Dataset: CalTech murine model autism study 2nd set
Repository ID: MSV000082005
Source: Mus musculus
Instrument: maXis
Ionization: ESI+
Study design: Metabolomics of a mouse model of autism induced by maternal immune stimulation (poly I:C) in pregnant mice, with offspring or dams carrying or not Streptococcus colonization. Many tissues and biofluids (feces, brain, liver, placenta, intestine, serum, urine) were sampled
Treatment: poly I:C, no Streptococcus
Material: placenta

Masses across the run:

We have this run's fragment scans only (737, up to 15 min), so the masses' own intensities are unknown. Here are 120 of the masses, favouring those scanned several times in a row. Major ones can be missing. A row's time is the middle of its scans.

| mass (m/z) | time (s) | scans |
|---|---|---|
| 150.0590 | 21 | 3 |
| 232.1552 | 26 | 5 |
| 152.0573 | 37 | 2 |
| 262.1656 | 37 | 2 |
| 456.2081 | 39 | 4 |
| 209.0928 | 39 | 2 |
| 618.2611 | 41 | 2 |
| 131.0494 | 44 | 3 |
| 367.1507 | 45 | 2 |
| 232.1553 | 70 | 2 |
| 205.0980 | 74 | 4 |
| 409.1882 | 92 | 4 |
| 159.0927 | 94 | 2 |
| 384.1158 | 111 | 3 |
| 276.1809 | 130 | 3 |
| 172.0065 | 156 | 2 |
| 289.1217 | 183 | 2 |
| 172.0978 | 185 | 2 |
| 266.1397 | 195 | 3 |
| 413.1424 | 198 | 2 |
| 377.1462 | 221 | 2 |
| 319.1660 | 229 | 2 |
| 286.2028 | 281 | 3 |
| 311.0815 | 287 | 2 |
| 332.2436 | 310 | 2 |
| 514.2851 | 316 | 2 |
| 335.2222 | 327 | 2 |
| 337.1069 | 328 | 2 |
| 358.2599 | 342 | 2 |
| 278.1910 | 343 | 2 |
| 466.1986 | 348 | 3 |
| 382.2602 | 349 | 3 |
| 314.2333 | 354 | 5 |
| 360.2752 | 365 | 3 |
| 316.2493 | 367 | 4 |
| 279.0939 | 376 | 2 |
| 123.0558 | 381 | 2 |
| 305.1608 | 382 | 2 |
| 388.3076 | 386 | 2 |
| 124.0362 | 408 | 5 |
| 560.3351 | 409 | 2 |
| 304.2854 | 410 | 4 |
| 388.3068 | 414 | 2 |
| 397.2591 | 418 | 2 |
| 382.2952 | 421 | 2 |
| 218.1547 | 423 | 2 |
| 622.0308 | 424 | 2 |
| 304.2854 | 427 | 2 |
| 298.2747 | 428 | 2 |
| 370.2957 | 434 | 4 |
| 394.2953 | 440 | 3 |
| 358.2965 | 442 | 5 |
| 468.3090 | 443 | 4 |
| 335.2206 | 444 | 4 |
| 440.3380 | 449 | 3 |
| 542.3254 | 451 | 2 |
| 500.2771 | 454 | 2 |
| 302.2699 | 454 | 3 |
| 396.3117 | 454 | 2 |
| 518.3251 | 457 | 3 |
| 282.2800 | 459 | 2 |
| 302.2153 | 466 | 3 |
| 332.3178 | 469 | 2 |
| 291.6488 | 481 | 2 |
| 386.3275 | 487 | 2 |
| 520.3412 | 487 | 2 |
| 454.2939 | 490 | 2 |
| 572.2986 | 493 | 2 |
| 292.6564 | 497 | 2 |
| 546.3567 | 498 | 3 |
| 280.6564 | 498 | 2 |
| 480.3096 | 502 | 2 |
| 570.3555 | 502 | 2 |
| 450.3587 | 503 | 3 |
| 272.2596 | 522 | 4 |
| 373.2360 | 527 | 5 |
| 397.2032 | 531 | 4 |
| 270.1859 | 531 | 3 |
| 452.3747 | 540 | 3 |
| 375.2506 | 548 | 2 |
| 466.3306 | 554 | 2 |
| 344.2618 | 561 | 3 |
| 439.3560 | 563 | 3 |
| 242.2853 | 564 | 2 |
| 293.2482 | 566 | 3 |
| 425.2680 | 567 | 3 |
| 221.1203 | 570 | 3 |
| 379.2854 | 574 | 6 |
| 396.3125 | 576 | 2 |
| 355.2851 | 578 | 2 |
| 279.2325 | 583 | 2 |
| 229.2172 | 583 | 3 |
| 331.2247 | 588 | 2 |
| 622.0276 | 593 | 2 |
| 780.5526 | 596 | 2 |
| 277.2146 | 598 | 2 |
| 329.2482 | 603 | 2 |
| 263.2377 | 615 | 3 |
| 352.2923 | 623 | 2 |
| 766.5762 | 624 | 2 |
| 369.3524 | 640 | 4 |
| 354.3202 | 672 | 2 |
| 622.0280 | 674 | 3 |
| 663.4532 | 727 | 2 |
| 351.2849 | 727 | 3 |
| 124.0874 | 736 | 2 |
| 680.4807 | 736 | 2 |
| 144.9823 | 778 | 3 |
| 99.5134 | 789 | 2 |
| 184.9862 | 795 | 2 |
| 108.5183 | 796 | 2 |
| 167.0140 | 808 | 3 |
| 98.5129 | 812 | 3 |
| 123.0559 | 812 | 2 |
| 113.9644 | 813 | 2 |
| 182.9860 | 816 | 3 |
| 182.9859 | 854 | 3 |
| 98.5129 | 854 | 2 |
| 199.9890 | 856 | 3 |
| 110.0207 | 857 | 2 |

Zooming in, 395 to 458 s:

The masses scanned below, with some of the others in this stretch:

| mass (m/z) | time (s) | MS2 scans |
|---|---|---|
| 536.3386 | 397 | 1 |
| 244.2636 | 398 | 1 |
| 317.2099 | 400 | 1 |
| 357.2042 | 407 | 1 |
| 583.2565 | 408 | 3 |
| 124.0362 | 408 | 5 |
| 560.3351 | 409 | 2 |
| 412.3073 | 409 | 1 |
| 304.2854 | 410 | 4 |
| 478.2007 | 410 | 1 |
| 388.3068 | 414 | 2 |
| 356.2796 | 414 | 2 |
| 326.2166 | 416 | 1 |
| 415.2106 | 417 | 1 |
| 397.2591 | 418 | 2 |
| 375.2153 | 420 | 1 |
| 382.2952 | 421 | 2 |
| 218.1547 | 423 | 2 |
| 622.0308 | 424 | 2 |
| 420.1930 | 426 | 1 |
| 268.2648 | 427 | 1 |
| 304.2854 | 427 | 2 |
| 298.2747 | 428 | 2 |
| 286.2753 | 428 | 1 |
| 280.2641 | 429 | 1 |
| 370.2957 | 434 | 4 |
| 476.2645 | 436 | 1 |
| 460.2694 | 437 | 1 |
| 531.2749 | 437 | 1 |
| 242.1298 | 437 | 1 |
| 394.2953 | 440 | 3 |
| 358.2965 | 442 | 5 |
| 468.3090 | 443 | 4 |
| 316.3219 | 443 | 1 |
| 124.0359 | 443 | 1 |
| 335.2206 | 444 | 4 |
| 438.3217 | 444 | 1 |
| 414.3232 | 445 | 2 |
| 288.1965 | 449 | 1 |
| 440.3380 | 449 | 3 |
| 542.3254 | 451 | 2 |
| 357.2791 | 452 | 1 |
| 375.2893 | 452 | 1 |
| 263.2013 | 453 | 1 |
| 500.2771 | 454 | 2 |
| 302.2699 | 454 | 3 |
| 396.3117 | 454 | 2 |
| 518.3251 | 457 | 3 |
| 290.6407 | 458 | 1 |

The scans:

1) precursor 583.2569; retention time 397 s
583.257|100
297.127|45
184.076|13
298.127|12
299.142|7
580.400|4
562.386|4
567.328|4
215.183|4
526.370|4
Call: Likely formula C33H34N4O6 ([M+H]+, ion C33H35N4O6+). Confidence 0.84.
Possible structures for C33H34N4O6 [M+H]+ (probability): C=CC1=C(C)C(=O)NC1=Cc1[nH]c(Cc2[nH]c3c(c2CCC(=O)O)C(C)C2=C(C=C)C(=O)NC2=C3)c(CCC(=O)O)c1C 0.12; other 0.88
Fragment ions: 184.076: C12H10NO+; 297.127: C20H15N3+•; 299.142: C20H17N3+•; 583.257: C33H35N4O6+ (precursor)

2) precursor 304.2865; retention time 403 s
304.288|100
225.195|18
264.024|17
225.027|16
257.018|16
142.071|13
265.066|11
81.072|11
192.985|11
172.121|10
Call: Ion formula probably C17H38NO3+. A better scan would help confirm this. Some main peaks are unassigned, so the spectrum may be mixed.

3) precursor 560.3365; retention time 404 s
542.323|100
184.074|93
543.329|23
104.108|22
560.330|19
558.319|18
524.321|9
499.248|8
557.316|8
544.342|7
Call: Composition C28H51NO8P+; not identified further.

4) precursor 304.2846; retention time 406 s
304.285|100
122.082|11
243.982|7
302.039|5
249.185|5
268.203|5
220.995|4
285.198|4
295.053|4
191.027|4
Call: Ion formula probably C17H38NO3+. A better scan would help confirm this.

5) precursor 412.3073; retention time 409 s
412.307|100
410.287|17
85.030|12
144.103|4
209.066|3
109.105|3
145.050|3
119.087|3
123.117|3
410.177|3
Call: acylcarnitine; CAR 16:2;O; C23H41NO5; [M+H]+. Only the carbons, unsaturation and extra oxygens of the chain are known.
Fragment ions: 85.030: C4H5O2+; 119.087: C9H11+; 123.117: C9H15+; 144.103: C7H14NO2+; 145.050: C6H9O4+; 412.307: C23H42NO5+ (precursor)

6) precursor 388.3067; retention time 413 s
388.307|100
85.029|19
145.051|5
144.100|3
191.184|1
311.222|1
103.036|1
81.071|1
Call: Composition C21H42NO5+; not identified further. Confidence 1.00. Likely class: Fatty Acyls.
Fragment ions: 85.029: C4H5O2+; 145.051: C6H9O4+; 311.222: C18H31O4+; 388.307: C21H42NO5+ (precursor)

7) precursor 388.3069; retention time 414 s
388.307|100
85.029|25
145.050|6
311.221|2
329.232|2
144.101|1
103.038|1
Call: Level 3: CAR 14:0;O | C21H41NO5 | [M+H]+.
Fragment ions: 85.029: C4H5O2+; 145.050: C6H9O4+; 388.307: C21H42NO5+ (precursor)

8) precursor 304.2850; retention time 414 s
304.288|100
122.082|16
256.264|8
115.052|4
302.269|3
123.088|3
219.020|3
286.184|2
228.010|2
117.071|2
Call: Ion formula probably C17H38NO3+.

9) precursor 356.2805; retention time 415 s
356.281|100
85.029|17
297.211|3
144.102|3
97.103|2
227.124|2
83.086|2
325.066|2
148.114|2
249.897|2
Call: Tentatively the lipid CAR 13:1 (C20H37NO4, [M+H]+). Confidence 0.58.
Fragment ions: 83.086: C6H11+; 85.029: C4H5O2+; 144.102: C7H14NO2+; 356.281: C20H38NO4+ (precursor)

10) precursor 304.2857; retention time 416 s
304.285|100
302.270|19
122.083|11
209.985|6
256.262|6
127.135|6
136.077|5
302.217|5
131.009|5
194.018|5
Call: Ion formula probably C17H38NO3+. A better scan would help confirm this.

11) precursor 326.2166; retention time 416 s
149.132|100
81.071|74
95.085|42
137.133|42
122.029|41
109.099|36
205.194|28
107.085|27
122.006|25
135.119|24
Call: Small ions: 137.133 C10H17+, 81.071 C6H9+.

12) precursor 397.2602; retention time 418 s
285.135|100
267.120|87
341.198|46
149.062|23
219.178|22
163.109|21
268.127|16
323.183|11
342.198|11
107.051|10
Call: Ion formula probably C22H37O6+. A better scan would help confirm this.

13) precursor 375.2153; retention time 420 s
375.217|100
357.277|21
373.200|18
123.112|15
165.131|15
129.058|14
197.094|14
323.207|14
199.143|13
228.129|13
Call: Ion formula probably C20H32NaO5+.

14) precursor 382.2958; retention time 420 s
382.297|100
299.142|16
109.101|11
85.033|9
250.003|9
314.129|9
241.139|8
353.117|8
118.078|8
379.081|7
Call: Ion formula probably C22H40NO4+.

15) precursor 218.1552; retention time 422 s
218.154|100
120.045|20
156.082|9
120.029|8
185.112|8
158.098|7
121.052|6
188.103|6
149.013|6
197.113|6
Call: Ion formula probably C14H20NO+. A better scan would help confirm this.

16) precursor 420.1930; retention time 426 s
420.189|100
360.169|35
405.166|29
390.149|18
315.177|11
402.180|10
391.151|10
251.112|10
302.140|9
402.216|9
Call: No annotation.

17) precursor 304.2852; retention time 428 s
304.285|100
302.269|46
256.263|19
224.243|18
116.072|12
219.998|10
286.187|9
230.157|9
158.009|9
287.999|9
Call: Ion formula probably C17H38NO3+.

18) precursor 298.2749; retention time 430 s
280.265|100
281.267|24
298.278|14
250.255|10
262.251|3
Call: Likely formula C18H35NO2 ([M+H]+, ion C18H36NO2+). A better scan would help confirm this. Confidence 0.86.
Fragment ions: 280.265: C18H34NO+ loss of H2O; 298.278: C18H36NO2+ (precursor)

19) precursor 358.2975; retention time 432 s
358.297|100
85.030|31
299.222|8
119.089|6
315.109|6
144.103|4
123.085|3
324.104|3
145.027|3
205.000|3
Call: [M+H]+ of CAR 13:0, C20H39NO4 (rule-based lipid annotation).
Fragment ions: 144.103: C7H14NO2+; 358.297: C20H40NO4+ (precursor)

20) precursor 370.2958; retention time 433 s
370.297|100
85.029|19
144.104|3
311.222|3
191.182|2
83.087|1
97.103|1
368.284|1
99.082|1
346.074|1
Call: CAR 14:1, C21H39NO4, [M+H]+; acylcarnitine by its class-specific fragments. Double-bond position and branching are not determined.
Fragment ions: 83.087: C6H11+; 85.029: C4H5O2+; 99.082: C6H11O+; 370.297: C21H40NO4+ (precursor)

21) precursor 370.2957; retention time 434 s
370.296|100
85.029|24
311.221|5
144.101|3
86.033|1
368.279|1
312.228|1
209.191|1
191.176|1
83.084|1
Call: CAR 14:1, C21H39NO4, [M+H]+; acylcarnitine by its class-specific fragments. Double-bond position and branching are not determined.
Fragment ions: 85.029: C4H5O2+; 209.191: C14H25O+; 370.296: C21H40NO4+ (precursor)

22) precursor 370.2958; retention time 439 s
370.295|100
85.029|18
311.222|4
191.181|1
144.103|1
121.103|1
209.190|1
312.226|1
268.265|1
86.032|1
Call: acylcarnitine; CAR 14:1; C21H39NO4; [M+H]+.
Fragment ions: 85.029: C4H5O2+; 144.103: C7H14NO2+; 191.181: C14H23+; 209.190: C14H25O+; 311.222: C18H31O4+ loss of C3H9N; 370.295: C21H40NO4+ (precursor)

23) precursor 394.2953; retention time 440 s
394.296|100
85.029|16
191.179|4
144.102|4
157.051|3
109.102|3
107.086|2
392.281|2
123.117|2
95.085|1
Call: Composition C23H40NO4+; not identified further. Confidence 1.00. Likely class: Fatty Acyls.
Fragment ions: 85.029: C4H5O2+; 95.085: C7H11+; 107.086: C8H11+; 109.102: C8H13+; 123.117: C9H15+; 144.102: C7H14NO2+; 157.051: C7H9O4+; 394.296: C23H40NO4+ (precursor)

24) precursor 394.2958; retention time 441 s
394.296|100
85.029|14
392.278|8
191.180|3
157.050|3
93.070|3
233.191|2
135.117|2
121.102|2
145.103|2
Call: Composition C23H40NO4+; not identified further. Confidence 1.00. Likely class: Fatty Acyls.
Fragment ions: 85.029: C4H5O2+; 93.070: C7H9+; 121.102: C9H13+; 135.117: C10H15+; 145.103: C11H13+; 157.050: C7H9O4+; 191.180: C14H23+; 233.191: C16H25O+; 394.296: C23H40NO4+ (precursor)

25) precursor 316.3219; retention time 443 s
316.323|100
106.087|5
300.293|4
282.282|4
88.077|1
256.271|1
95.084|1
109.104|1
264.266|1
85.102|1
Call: Composition C19H42NO2+; not identified further. Confidence 1.00.
Fragment ions: 85.102: C6H13+; 282.282: C18H36NO+; 316.323: C19H42NO2+ (precursor)

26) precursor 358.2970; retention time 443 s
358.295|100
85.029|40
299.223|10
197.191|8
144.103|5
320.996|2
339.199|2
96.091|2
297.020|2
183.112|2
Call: Lipid: CAR 13:0 (C20H39NO4, [M+H]+).
Fragment ions: 85.029: C4H5O2+; 144.103: C7H14NO2+; 197.191: C13H25O+; 299.223: C17H31O4+ loss of C3H9N; 358.295: C20H40NO4+ (precursor)

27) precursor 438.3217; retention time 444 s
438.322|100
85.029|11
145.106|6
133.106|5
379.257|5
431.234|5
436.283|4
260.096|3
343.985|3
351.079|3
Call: Small ions: 85.029 C4H5O2+.

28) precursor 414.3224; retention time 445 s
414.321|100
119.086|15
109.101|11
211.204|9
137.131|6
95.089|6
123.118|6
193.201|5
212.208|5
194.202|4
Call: Small ions: 123.118 C9H15+, 119.086 C9H11+, 109.101 C8H13+.

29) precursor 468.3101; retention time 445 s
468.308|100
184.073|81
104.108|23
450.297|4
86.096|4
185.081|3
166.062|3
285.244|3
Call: lysophosphatidylcholine; LPC 14:0; C22H46NO7P; [M+H]+.
Fragment ions: 86.096: C5H12N+; 104.108: C5H14NO+; 184.073: C5H15NO4P+; 468.308: C22H47NO7P+ (precursor)

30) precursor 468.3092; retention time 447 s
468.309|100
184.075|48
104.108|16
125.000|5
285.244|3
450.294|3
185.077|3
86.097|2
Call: LPC 14:0, C22H46NO7P, [M+H]+; lysophosphatidylcholine by its class-specific fragments. Branching and the place of the chain on the backbone are not determined.
Fragment ions: 104.108: C5H14NO+; 125.000: C2H6O4P+; 184.075: C5H15NO4P+; 285.244: C17H33O3+; 468.309: C22H47NO7P+ (precursor)

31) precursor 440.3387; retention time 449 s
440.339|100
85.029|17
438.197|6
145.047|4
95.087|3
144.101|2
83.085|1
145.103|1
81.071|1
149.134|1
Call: acylcarnitine; CAR 18:2;O; C25H45NO5; [M+H]+.
Fragment ions: 83.085: C6H11+; 85.029: C4H5O2+; 145.103: C11H13+; 440.339: C25H46NO5+ (precursor)

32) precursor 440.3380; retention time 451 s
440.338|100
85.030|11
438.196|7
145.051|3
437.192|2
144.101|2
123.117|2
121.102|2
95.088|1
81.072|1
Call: Lipid: CAR 18:2;O (C25H45NO5, [M+H]+). Only the carbons, unsaturation and extra oxygens of the chain are known.
Fragment ions: 85.030: C4H5O2+; 121.102: C9H13+; 123.117: C9H15+; 145.051: C6H9O4+; 440.338: C25H46NO5+ (precursor)

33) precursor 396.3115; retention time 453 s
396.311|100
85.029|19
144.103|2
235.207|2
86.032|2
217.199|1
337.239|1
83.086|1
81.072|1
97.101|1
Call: acylcarnitine; CAR 16:2; C23H41NO4; [M+H]+. The chain is known only by its carbons and double bonds.
Fragment ions: 83.086: C6H11+; 85.029: C4H5O2+; 97.101: C7H13+; 144.103: C7H14NO2+; 235.207: C16H27O+; 337.239: C20H33O4+ loss of C3H9N; 396.311: C23H42NO4+ (precursor)

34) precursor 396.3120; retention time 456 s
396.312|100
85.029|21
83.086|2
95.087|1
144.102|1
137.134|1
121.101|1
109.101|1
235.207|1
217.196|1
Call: Composition C23H42NO4+; not identified further. Confidence 1.00. Likely class: Fatty Acyls.
Fragment ions: 83.086: C6H11+; 85.029: C4H5O2+; 95.087: C7H11+; 109.101: C8H13+; 121.101: C9H13+; 144.102: C7H14NO2+; 396.312: C23H42NO4+ (precursor)

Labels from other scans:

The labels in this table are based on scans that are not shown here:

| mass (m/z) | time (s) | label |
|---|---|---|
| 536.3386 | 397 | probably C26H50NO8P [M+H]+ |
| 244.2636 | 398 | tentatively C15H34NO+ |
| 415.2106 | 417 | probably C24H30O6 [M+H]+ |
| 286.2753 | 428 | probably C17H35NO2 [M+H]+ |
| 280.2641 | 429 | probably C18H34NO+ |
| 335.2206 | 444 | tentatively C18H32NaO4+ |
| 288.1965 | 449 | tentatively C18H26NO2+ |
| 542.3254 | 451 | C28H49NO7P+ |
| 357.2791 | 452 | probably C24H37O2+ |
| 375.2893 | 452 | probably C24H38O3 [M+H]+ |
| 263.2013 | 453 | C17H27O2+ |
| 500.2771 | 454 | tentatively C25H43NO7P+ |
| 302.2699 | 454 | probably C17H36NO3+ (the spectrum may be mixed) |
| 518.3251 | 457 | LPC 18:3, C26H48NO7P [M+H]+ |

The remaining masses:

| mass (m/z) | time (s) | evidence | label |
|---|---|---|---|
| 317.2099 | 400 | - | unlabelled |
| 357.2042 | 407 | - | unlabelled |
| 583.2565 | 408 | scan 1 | probably C33H34N4O6 [M+H]+ |
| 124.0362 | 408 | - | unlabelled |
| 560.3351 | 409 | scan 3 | probably C28H51NO8P+ |
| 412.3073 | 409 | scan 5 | CAR 16:2;O, C23H41NO5 [M+H]+ |
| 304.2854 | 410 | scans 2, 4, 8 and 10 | tentatively C17H38NO3+ (the spectrum may be mixed) |
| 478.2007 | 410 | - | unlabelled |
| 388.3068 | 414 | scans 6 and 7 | CAR 14:0;O, C21H41NO5 [M+H]+ |
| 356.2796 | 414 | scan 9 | tentatively CAR 13:1, C20H37NO4 [M+H]+ |
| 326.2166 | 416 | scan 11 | unlabelled |
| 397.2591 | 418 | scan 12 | tentatively C22H37O6+ |
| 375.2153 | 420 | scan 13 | tentatively C20H32NaO5+ |
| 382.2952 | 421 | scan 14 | tentatively C22H40NO4+ |
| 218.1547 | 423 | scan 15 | tentatively C14H20NO+ |
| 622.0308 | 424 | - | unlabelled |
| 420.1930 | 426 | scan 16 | unlabelled |
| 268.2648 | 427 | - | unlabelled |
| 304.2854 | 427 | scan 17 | tentatively C17H38NO3+ |
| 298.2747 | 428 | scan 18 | probably C18H35NO2 [M+H]+ |
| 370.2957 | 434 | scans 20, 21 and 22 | CAR 14:1, C21H39NO4 [M+H]+ |
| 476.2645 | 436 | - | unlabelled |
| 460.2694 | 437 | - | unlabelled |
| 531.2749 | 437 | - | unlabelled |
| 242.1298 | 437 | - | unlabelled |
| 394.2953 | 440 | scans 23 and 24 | C23H40NO4+ |
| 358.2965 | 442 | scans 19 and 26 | CAR 13:0, C20H39NO4 [M+H]+ |
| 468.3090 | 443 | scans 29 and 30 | LPC 14:0, C22H46NO7P [M+H]+ |
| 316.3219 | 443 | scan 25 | C19H42NO2+ |
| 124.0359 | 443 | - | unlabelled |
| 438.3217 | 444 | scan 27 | unlabelled |
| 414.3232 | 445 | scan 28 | unlabelled |
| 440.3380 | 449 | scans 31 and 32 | CAR 18:2;O, C25H45NO5 [M+H]+ |
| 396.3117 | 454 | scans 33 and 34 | CAR 16:2, C23H41NO4 [M+H]+ |
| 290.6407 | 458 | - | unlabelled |